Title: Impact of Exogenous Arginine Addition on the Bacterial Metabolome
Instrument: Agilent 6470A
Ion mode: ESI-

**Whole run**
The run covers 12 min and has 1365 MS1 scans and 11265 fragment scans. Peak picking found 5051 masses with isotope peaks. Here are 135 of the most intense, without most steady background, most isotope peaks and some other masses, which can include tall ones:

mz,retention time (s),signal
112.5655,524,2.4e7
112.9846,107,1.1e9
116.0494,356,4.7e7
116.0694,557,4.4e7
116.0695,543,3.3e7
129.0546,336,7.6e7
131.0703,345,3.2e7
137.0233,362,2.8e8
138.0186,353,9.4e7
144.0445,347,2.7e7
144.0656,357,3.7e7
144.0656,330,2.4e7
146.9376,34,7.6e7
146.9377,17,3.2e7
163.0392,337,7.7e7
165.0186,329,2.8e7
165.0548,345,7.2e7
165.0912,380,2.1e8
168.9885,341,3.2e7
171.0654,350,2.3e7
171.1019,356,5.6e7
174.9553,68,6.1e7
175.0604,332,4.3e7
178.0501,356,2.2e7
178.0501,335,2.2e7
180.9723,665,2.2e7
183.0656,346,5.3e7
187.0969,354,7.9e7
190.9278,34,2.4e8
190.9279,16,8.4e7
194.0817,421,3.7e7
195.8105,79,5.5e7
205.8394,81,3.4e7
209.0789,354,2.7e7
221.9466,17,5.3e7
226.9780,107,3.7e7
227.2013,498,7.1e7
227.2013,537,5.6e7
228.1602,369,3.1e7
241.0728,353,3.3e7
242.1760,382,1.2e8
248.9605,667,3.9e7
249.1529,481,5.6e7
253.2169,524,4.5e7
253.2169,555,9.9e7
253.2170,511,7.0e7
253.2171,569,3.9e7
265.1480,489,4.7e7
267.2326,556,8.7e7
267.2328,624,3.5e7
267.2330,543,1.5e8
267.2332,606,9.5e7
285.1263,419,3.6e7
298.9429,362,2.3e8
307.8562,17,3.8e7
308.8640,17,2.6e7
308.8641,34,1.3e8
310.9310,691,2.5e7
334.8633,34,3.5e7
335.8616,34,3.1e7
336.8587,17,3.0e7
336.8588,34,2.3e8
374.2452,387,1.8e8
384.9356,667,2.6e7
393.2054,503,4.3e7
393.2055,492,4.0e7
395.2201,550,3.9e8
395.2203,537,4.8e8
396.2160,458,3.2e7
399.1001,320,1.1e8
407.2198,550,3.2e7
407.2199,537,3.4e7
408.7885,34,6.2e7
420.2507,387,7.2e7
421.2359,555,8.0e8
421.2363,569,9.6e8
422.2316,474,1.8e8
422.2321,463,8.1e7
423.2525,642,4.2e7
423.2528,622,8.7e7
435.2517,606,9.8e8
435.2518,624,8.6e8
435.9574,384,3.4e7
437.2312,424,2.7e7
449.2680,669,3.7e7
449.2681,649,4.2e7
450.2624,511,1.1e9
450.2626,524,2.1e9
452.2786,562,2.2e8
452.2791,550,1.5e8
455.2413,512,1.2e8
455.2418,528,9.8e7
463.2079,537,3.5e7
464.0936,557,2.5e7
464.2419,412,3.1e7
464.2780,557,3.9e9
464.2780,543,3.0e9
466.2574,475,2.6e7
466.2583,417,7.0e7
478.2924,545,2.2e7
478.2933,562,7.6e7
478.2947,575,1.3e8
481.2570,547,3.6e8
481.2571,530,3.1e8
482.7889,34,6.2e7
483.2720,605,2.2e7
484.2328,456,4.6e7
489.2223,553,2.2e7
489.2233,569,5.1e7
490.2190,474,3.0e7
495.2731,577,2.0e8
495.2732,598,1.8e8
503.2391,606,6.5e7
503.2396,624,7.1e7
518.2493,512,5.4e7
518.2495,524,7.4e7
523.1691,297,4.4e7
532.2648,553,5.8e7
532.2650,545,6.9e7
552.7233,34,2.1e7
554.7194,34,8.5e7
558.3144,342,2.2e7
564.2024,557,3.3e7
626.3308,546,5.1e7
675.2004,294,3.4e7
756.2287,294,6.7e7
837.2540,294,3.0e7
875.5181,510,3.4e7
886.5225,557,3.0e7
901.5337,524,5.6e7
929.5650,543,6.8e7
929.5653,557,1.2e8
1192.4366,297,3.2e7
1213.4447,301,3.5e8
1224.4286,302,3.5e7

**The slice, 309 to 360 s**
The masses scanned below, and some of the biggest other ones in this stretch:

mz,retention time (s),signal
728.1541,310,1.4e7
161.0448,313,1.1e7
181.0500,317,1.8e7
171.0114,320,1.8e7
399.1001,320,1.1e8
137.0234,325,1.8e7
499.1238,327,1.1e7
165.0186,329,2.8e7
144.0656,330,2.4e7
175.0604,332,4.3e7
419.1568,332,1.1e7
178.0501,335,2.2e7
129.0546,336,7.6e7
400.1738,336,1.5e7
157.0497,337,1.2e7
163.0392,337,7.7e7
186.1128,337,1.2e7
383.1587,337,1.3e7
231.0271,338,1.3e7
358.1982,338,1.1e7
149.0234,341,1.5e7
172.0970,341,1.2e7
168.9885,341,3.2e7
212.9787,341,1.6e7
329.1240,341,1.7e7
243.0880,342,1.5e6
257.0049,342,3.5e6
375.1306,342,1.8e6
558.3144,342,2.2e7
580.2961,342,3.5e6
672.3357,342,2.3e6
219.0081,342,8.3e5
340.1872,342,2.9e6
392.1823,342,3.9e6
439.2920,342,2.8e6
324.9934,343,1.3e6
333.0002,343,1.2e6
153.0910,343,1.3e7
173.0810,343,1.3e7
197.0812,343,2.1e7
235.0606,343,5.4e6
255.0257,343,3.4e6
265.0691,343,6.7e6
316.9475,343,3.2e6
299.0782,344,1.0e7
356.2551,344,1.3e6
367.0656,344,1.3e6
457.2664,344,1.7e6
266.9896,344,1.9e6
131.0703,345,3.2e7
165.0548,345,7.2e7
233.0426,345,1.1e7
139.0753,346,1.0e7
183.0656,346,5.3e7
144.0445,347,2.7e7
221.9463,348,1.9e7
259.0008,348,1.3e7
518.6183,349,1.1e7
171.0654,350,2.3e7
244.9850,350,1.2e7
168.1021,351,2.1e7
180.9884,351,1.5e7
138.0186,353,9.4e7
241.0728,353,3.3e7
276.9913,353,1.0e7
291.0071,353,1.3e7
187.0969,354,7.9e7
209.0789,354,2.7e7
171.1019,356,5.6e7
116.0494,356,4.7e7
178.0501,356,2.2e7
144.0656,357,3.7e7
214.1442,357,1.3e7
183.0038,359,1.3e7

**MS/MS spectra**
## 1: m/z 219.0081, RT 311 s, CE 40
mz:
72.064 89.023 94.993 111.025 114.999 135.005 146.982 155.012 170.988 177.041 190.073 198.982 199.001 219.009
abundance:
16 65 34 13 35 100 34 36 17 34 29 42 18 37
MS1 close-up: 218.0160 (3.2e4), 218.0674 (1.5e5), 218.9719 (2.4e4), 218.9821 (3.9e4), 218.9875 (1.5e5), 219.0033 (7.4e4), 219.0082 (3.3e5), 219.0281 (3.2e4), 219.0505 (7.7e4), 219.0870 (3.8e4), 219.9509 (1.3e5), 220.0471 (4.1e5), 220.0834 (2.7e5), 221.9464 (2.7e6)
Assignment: Formula candidates: C6H7N2O5S- 0.22. The spectrum may be mixed.

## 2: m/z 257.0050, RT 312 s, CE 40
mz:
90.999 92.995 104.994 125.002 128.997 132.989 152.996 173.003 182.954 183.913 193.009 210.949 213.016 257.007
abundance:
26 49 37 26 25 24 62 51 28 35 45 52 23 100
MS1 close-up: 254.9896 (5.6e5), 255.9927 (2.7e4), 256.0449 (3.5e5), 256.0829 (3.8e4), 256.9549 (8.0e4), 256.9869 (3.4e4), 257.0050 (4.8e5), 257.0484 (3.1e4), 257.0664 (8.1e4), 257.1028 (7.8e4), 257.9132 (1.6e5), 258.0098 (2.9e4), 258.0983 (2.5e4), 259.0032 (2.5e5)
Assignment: Composition C6H4F7O3-; not identified further. Confidence 0.90.
Peaks: 257.007: C6H4F7O3- precursor; 213.016: C5H4F7O-; 193.009: C5H3F6O-; 173.003: C5H2F5O-; 152.996: C5HF4O-; 132.989: C5F3O-; 104.994: C4F3-; 92.995: C3F3-

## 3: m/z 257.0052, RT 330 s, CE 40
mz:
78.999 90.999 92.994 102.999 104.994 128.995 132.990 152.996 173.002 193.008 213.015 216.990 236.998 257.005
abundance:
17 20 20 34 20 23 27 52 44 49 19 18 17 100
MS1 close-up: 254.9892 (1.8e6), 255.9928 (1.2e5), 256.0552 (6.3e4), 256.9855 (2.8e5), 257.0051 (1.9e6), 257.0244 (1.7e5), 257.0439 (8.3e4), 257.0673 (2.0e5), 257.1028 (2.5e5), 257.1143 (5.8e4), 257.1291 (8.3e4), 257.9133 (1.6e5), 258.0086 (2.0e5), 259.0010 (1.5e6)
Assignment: Ion formula probably C6H4F7O3-. Confidence 0.75.
Peaks: 257.005: C6H4F7O3- precursor; 236.998: C6H3F6O3-; 213.015: C5H4F7O-; 193.008: C5H3F6O-; 173.002: C5H2F5O-; 152.996: C5HF4O-; 132.990: C5F3O-; 104.994: C4F3-; 102.999: C4HF2O-; 92.994: C3F3-

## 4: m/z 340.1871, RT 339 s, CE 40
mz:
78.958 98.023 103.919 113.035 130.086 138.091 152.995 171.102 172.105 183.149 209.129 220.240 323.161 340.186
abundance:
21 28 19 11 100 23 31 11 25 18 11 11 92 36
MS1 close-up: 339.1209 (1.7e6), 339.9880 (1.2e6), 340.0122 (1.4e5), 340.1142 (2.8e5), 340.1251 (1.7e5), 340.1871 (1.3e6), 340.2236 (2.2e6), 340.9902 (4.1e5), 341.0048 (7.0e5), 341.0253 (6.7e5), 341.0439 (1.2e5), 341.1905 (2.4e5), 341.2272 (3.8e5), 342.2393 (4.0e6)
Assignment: Ion formula probably C16H26N3O5-. This scan alone may not settle the call. Confidence 0.78. The spectrum may be mixed.
Peaks: 340.186: C16H26N3O5- precursor; 323.161: C16H23N2O5-; 209.129: C11H17N2O2-; 183.149: C10H19N2O-; 171.102: C9H15O3-; 138.091: C8H12NO-; 130.086: C6H12NO2-; 113.035: C4H5N2O2-; 98.023: C4H4NO2-

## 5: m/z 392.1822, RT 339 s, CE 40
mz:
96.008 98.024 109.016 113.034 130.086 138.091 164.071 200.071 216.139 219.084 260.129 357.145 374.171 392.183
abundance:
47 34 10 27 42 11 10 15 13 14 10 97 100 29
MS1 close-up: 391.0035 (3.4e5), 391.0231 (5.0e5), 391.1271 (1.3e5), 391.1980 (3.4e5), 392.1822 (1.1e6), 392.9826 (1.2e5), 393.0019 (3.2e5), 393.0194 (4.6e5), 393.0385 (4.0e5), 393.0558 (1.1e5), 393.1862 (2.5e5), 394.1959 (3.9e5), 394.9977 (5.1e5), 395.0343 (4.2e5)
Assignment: [M-H]- of C19H27N3O6; a weak lead is Asp-Phe-Ile, CCC(C)C(NC(=O)C(Cc1ccccc1)NC(=O)C(N)CC(=O)O)C(=O)O or something close to it. Confidence 0.52. Class: Polypeptides.
Peaks: 392.183: C19H26N3O6- precursor; 374.171: C19H24N3O5-; 357.145: C19H21N2O5-; 260.129: C15H18NO3-; 216.139: C14H18NO-; 200.071: C12H10NO2-; 164.071: C9H10NO2-; 138.091: C8H12NO-; 130.086: C6H12NO2-; 113.034: C4H5N2O2-; 98.024: C4H4NO2-; 96.008: C4H2NO2-

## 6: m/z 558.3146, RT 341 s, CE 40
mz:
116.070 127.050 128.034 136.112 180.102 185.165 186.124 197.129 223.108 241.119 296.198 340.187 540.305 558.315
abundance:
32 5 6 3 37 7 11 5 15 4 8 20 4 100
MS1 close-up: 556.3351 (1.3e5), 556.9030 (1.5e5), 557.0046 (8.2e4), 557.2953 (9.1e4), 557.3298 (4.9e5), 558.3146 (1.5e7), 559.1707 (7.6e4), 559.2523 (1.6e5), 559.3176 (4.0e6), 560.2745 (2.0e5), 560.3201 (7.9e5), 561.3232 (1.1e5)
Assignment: C25H44N5O9-; most likely C25H45N5O9 as [M-H]-. No structure assigned. Confidence 0.96. Class: Carboxylic acids and derivatives.
Peaks: 558.315: C25H44N5O9- precursor; 540.305: C25H42N5O8-; 340.187: C16H26N3O5-; 296.198: C15H26N3O3-; 241.119: C11H17N2O4-; 223.108: C11H15N2O3-; 197.129: C10H17N2O2-; 186.124: C8H16N3O2-; 185.165: C10H21N2O-; 180.102: C10H14NO2-; 136.112: C9H14N-; 128.034: C5H6NO3-; 127.050: C5H7N2O2-; 116.070: C5H10NO2-

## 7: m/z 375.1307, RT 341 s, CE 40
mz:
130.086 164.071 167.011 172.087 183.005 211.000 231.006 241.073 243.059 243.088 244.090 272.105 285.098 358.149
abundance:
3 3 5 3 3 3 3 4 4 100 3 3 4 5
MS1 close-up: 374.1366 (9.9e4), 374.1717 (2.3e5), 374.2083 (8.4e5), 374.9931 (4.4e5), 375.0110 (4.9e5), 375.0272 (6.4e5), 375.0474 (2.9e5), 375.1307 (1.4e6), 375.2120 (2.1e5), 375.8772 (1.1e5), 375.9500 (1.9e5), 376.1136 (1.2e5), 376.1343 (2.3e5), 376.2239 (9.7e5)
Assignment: Composition C17H19N4O6-; not identified further. Confidence 0.94.
Peaks: 285.098: C14H13N4O3-; 243.088: C12H11N4O2-; 243.059: C9H11N2O6-

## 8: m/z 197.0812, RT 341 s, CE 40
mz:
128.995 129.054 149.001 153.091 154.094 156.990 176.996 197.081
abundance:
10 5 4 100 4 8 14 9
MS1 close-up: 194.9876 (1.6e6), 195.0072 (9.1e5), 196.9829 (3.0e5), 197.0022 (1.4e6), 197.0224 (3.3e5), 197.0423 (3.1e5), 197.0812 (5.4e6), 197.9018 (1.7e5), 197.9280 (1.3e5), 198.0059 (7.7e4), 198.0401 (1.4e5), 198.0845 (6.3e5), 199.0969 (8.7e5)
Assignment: C10H13O4-; most likely C10H14O4 as [M-H]-. No structure assigned. Confidence 0.91.
Candidates for C10H14O4 [M-H]-, with the chance of each: Camphanic acid, CC12CCC(C(=O)O)(OC1=O)C2(C)C (22%); not listed (78%)
Peaks: 197.081: C10H13O4- precursor; 153.091: C9H13O2-; 129.054: C6H9O3-

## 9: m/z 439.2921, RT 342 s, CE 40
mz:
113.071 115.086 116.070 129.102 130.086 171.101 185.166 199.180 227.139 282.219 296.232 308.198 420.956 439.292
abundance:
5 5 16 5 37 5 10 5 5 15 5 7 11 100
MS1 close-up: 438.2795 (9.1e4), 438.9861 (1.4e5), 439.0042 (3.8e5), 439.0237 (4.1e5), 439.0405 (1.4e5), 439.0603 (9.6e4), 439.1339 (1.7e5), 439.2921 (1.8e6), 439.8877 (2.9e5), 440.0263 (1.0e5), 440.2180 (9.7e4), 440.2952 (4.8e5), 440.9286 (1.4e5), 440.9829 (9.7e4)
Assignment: C22H39N4O5-; most likely C22H40N4O5 as [M-H]-. No structure assigned. Confidence 0.99.
Peaks: 439.292: C22H39N4O5- precursor; 296.232: C16H30N3O2-; 227.139: C11H19N2O3-; 199.180: C11H23N2O-; 185.166: C10H21N2O-; 171.101: C9H15O3-; 130.086: C6H12NO2-; 129.102: C6H13N2O-; 116.070: C5H10NO2-; 115.086: C5H11N2O-; 113.071: C5H9N2O-

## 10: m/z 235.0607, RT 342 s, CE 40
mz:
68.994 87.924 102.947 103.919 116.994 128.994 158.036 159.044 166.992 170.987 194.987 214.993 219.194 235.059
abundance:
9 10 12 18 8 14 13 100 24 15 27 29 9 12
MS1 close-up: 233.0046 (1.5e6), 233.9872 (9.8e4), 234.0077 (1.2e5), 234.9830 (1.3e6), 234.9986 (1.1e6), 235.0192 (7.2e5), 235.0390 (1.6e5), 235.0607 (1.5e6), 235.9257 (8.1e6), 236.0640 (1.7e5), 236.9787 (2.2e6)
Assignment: Composition C12H11O5-; not identified further. The spectrum may be mixed.

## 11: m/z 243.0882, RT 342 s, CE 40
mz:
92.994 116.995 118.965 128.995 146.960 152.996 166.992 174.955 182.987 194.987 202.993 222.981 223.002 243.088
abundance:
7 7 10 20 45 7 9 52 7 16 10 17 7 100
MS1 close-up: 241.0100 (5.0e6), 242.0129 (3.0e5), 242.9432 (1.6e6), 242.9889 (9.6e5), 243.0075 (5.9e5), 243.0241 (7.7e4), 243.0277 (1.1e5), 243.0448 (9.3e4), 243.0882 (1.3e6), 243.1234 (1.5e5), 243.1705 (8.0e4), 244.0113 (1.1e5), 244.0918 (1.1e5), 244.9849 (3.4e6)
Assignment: Ion formula probably C12H11N4O2-. Some main peaks are unassigned, so the spectrum may be mixed. The spectrum may be mixed.

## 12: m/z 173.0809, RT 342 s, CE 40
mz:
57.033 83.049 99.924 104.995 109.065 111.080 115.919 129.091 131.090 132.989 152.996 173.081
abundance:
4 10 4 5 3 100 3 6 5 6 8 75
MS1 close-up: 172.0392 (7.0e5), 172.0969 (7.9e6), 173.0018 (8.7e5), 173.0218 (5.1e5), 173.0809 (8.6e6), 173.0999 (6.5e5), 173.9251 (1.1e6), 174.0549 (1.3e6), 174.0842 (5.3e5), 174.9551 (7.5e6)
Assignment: [M-H]- of C8H14O4, probably Suberic acid, O=C(O)CCCCCCC(=O)O. Confidence 0.75. Class: Fatty Acyls. This scan alone may not settle the call.
Candidates for C8H14O4 [M-H]-, with the chance of each: Suberic acid, O=C(O)CCCCCCC(=O)O (75%); not listed (25%)
Peaks: 173.081: C8H13O4- precursor; 129.091: C7H13O2-; 111.080: C7H11O-; 83.049: C5H7O-

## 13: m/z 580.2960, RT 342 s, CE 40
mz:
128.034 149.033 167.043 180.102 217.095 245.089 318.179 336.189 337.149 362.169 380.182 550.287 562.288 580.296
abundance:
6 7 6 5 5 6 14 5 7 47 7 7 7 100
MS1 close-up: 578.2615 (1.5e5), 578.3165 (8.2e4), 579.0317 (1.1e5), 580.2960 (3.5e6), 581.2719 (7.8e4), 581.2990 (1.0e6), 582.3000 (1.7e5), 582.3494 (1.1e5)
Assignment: Comes out with scan 6, and together they fit one molecule, C25H45N5O9, as [M-H]- there and [M+Na-2H]- here. So this ion is probably C25H43N5NaO9-.
Peaks: 580.296: C25H43N5NaO9- precursor; 550.287: C24H41N5NaO8-; 180.102: C10H14NO2-; 149.033: C5H6N2NaO2-; 128.034: C5H6NO3-

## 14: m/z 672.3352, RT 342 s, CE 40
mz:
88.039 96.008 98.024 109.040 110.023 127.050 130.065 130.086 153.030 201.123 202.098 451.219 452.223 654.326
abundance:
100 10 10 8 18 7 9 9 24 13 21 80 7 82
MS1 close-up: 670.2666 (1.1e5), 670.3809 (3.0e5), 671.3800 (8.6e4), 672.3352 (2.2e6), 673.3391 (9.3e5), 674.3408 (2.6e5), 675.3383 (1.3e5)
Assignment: Precursor loses H2O to 654.326.

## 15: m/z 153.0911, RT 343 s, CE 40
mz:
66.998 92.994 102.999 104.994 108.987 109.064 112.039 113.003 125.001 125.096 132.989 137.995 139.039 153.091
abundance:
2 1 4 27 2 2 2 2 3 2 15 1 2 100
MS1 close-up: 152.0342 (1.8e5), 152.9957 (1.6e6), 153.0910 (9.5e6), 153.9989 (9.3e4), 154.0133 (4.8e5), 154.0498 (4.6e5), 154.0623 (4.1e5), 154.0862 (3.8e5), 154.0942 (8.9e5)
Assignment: C9H13O2-; most likely C9H14O2 as [M-H]-. No structure assigned.

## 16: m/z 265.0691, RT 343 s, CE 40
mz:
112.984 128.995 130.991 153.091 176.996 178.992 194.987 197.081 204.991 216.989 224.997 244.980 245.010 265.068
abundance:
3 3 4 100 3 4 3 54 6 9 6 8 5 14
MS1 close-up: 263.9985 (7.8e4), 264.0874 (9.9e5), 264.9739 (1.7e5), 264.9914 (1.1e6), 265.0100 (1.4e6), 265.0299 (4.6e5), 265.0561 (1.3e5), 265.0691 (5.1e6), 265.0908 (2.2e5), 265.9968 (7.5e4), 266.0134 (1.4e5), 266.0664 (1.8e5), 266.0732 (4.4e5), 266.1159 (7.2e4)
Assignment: Appears at about the same time as scan 8, and together they fit one molecule, C10H14O4, as [M-H]- there and [M-H+HCOONa]- here. So this ion is probably C11H14NaO6-.
Peaks: 265.068: C11H14NaO6- precursor; 197.081: C10H13O4-; 153.091: C9H13O2-

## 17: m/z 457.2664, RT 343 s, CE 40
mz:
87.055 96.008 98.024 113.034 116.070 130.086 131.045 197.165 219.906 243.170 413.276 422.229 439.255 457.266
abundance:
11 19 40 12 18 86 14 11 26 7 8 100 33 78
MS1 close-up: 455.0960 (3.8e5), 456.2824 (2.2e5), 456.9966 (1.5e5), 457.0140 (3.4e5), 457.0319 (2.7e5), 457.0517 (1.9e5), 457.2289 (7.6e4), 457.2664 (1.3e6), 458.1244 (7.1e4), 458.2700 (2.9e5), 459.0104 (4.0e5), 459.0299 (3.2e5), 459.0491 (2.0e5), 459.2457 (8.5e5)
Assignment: Composition C21H37N4O7-; not identified further. Confidence 1.00.
Peaks: 457.266: C21H37N4O7- precursor; 439.255: C21H35N4O6-; 422.229: C21H32N3O6-; 413.276: C20H37N4O5-; 243.170: C12H23N2O3-; 197.165: C11H21N2O-; 131.045: C4H7N2O3-; 130.086: C6H12NO2-; 116.070: C5H10NO2-; 113.034: C4H5N2O2-; 98.024: C4H4NO2-; 87.055: C3H7N2O-

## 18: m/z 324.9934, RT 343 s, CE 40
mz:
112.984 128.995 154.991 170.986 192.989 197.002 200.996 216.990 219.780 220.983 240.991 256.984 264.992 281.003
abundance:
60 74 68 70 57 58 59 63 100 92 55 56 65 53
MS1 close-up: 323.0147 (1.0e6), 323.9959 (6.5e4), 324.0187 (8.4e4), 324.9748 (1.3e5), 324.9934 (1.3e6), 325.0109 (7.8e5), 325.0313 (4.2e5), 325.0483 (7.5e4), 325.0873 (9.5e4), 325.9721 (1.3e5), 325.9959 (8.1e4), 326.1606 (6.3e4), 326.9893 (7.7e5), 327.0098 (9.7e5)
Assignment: Ion formula probably C7H5F7NaO5-. Another ion of the same compound would help confirm this. Confidence 0.67. The spectrum may be mixed.
Peaks: 281.003: C6H5F7NaO3-; 256.984: C6H3F5NaO4-; 197.002: C4H3F6O2-

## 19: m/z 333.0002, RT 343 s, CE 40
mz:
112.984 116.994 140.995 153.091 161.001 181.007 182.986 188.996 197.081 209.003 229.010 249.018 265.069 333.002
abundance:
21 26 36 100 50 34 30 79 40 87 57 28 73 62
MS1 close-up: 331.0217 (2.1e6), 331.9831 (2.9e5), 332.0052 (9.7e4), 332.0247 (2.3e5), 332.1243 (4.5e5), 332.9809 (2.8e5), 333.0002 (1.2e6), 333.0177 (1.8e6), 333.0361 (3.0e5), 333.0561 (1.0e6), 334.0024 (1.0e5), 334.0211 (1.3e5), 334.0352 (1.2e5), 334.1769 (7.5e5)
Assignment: Not annotated. The spectrum may be mixed.

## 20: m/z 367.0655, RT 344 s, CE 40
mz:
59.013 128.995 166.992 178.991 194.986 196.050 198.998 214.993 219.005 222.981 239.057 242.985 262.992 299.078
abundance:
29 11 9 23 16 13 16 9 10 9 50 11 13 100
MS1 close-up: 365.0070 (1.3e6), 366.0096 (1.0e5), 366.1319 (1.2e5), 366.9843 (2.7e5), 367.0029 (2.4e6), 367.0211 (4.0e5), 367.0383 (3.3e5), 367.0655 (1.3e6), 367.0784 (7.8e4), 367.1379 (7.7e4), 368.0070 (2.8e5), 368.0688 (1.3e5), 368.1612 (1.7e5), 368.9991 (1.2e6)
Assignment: Ion formula probably C15H12N4NaO6-. Another ion of the same compound would help confirm this. Confidence 0.65. The spectrum may be mixed.
Peaks: 299.078: C14H11N4O4-; 196.050: C11H6N3O-; 59.013: C2H3O2-

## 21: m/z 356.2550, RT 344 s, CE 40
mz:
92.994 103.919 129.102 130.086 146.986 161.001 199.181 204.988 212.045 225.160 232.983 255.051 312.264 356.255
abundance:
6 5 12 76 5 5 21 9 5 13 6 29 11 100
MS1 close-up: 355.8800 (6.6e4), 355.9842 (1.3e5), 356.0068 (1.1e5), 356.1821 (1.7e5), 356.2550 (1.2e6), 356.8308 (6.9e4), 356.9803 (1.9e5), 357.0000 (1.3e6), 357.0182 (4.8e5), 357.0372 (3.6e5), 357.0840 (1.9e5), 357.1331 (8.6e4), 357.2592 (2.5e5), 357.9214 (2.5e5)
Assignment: C18H34N3O4-; most likely C18H35N3O4 as [M-H]-. No structure assigned. Confidence 0.81. The spectrum may be mixed.
Candidates for C18H35N3O4 [M-H]-, with the chance of each: Leu-leu-leu, CC(C)CC(N)C(=O)NC(CC(C)C)C(=O)NC(CC(C)C)C(=O)O (19%); Ile-Ile-Ile, CCC(C)C(N)C(=O)NC(C(=O)NC(C(=O)O)C(C)CC)C(C)CC (10%); Leu-Ile-Ile, CCC(C)C(NC(=O)C(NC(=O)C(N)CC(C)C)C(C)CC)C(=O)O (5%); Leu-Ile-Leu, CCC(C)C(NC(=O)C(N)CC(C)C)C(=O)NC(CC(C)C)C(=O)O (5%); Ile-Leu-Leu, CCC(C)C(N)C(=O)NC(CC(C)C)C(=O)NC(CC(C)C)C(=O)O (5%); not listed (56%)
Peaks: 356.255: C18H34N3O4- precursor; 312.264: C17H34N3O2-; 225.160: C12H21N2O2-; 199.181: C11H23N2O-; 130.086: C6H12NO2-; 129.102: C6H13N2O-

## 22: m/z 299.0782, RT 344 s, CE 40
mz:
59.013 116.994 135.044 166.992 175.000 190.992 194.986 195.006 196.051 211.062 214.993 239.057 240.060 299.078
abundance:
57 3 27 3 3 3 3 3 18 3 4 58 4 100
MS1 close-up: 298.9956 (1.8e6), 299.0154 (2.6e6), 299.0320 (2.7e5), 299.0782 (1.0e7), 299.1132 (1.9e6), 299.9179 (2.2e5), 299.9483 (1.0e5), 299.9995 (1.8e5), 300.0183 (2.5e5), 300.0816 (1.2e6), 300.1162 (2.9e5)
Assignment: Ion formula probably C14H11N4O4-. Confidence 0.76.
Peaks: 299.078: C14H11N4O4- precursor; 239.057: C12H7N4O2-; 211.062: C11H7N4O-; 196.051: C11H6N3O-; 135.044: C8H7O2-; 116.994: C2HN2O4-; 59.013: C2H3O2-

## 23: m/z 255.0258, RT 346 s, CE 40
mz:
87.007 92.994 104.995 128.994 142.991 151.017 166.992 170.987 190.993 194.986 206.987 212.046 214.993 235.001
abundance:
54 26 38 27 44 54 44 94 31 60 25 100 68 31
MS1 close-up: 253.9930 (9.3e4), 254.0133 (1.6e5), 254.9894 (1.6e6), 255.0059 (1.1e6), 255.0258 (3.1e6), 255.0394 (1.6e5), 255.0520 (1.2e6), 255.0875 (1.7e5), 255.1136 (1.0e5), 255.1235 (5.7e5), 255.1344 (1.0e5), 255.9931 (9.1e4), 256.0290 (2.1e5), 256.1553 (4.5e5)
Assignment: No annotation. The spectrum may be mixed.

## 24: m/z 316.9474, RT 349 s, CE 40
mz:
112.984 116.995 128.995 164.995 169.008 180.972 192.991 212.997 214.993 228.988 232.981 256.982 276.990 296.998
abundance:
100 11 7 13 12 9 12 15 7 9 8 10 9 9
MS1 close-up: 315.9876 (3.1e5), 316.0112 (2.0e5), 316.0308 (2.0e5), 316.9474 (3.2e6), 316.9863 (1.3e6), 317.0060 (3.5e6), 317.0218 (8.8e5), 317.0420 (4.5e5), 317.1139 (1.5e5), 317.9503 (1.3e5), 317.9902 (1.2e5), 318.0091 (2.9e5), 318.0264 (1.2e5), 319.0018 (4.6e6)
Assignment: Reads as salt cluster ion (C5HO6F6Na2-). This scan alone may not settle the call. Confidence 0.84. The spectrum may be mixed.

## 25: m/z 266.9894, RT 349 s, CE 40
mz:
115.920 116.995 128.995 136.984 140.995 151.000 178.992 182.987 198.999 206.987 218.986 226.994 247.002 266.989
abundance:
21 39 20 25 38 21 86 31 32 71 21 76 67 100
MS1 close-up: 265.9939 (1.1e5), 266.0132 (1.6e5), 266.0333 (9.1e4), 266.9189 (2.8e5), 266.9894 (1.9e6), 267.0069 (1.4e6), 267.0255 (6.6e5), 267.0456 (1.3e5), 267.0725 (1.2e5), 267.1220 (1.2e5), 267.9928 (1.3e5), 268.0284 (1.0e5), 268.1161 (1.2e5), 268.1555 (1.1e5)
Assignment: No confident match or formula. The spectrum may be mixed.

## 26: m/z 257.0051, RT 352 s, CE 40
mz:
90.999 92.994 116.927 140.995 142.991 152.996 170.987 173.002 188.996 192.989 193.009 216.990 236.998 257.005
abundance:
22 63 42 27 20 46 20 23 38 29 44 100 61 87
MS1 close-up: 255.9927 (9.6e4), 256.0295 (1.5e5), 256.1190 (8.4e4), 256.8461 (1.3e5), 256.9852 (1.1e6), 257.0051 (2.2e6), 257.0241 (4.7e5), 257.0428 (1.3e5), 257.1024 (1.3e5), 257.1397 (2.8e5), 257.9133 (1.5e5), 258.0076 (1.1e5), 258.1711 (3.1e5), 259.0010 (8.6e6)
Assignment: Precursor loses HF to 236.998. The spectrum may be mixed.

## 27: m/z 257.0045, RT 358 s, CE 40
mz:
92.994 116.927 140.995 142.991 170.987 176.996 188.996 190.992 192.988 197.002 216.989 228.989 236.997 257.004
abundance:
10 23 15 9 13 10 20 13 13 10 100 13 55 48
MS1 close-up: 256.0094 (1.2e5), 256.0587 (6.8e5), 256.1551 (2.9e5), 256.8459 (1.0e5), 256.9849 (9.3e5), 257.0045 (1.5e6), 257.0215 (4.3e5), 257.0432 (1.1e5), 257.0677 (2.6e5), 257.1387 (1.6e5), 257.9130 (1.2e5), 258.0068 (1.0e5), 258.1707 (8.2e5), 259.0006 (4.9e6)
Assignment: Precursor loses HF to 236.997. The spectrum may be mixed.

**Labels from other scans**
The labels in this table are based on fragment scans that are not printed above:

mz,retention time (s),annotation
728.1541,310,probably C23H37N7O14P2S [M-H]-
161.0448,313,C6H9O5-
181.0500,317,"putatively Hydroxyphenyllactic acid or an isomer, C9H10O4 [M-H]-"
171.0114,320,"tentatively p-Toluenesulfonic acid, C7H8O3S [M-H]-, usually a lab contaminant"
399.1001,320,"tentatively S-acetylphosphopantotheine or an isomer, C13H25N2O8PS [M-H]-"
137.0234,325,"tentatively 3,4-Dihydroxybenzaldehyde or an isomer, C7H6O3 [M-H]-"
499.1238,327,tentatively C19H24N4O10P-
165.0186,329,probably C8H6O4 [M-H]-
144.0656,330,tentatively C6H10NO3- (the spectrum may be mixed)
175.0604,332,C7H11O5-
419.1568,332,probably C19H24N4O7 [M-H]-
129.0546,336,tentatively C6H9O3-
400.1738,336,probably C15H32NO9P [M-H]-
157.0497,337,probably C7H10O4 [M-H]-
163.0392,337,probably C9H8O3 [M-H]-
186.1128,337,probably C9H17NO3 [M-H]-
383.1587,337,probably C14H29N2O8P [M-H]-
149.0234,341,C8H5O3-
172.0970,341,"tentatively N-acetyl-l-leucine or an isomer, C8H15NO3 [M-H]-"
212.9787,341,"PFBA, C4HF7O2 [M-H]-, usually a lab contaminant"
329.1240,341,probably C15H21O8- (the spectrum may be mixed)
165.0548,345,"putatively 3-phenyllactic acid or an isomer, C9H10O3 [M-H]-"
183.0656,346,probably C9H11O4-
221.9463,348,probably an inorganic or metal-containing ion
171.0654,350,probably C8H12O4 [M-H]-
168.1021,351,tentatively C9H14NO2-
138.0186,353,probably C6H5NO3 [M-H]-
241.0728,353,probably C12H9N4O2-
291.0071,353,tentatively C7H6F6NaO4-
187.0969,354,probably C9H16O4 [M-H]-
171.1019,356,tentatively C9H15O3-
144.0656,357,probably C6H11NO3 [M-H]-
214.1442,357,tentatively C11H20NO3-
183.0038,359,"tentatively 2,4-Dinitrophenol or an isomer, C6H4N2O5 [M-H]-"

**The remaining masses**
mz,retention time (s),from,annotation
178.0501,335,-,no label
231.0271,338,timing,probably [M-H+HCOONa]- of the molecule that gives 163.0392 (C9H8O3)
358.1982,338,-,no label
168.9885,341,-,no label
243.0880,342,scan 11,tentatively C12H11N4O2- (the spectrum may be mixed)
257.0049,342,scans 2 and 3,C6H4F7O3-
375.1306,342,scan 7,C17H19N4O6-
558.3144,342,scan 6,probably C25H45N5O9 [M-H]-
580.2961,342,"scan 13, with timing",probably [M+Na-2H]- of the molecule that gives 558.3144 (C25H45N5O9)
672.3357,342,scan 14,no label
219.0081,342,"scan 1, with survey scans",probably an isotope peak of 217.0115
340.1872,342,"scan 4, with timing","C16H26N3O5-, probably an in-source fragment of the molecule that gives 558.3144 (C25H45N5O9)"
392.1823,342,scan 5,"tentatively Asp-Phe-Ile or an isomer, C19H27N3O6 [M-H]-"
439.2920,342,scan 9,probably C22H40N4O5 [M-H]-
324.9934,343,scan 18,tentatively C7H5F7NaO5- (the spectrum may be mixed)
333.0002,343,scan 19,no label
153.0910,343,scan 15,probably C9H14O2 [M-H]-
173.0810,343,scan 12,"likely Suberic acid, C8H14O4 [M-H]-"
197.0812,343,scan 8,probably C10H14O4 [M-H]-
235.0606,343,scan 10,probably C12H11O5- (the spectrum may be mixed)
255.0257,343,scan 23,no label
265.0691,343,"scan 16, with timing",probably [M-H+HCOONa]- of the molecule that gives 197.0812 (C10H14O4)
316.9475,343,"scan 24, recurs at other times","probably a salt cluster ion (perhaps background, or a peak's tail)"
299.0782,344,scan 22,tentatively C14H11N4O4-
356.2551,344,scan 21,probably C18H35N3O4 [M-H]- (the spectrum may be mixed)
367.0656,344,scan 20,tentatively C15H12N4NaO6- (the spectrum may be mixed)
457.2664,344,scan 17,C21H37N4O7-
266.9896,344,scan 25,no label
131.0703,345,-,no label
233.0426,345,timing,probably [M-H+HCOONa]- of the molecule that gives 165.0548 (putatively 3-phenyllactic acid or an isomer)
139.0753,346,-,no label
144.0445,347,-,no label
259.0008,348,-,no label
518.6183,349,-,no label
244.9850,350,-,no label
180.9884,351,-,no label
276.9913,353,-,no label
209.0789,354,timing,probably [M+Na-2H]- of the molecule that gives 187.0969 (C9H16O4)
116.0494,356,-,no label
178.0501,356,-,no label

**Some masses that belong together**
- At 337 s, 2 masses probably come from one molecule, C9H8O3: 163.0392 [M-H]- and 231.0271 [M-H+HCOONa]-.
- At 342 s, 3 masses probably come from one molecule, C25H45N5O9: 558.3144 [M-H]-, 580.2961 [M+Na-2H]- and 340.1872 fragment.
- At 343 s, 2 masses probably come from one molecule, C10H14O4: 197.0812 [M-H]- and 265.0691 [M-H+HCOONa]-.
- At 345 s, 2 masses probably come from one molecule, putatively 3-phenyllactic acid or an isomer (C9H10O3): 165.0548 [M-H]- and 233.0426 [M-H+HCOONa]-.
- At 354 s, 2 masses probably come from one molecule, C9H16O4: 187.0969 [M-H]- and 209.0789 [M+Na-2H]-.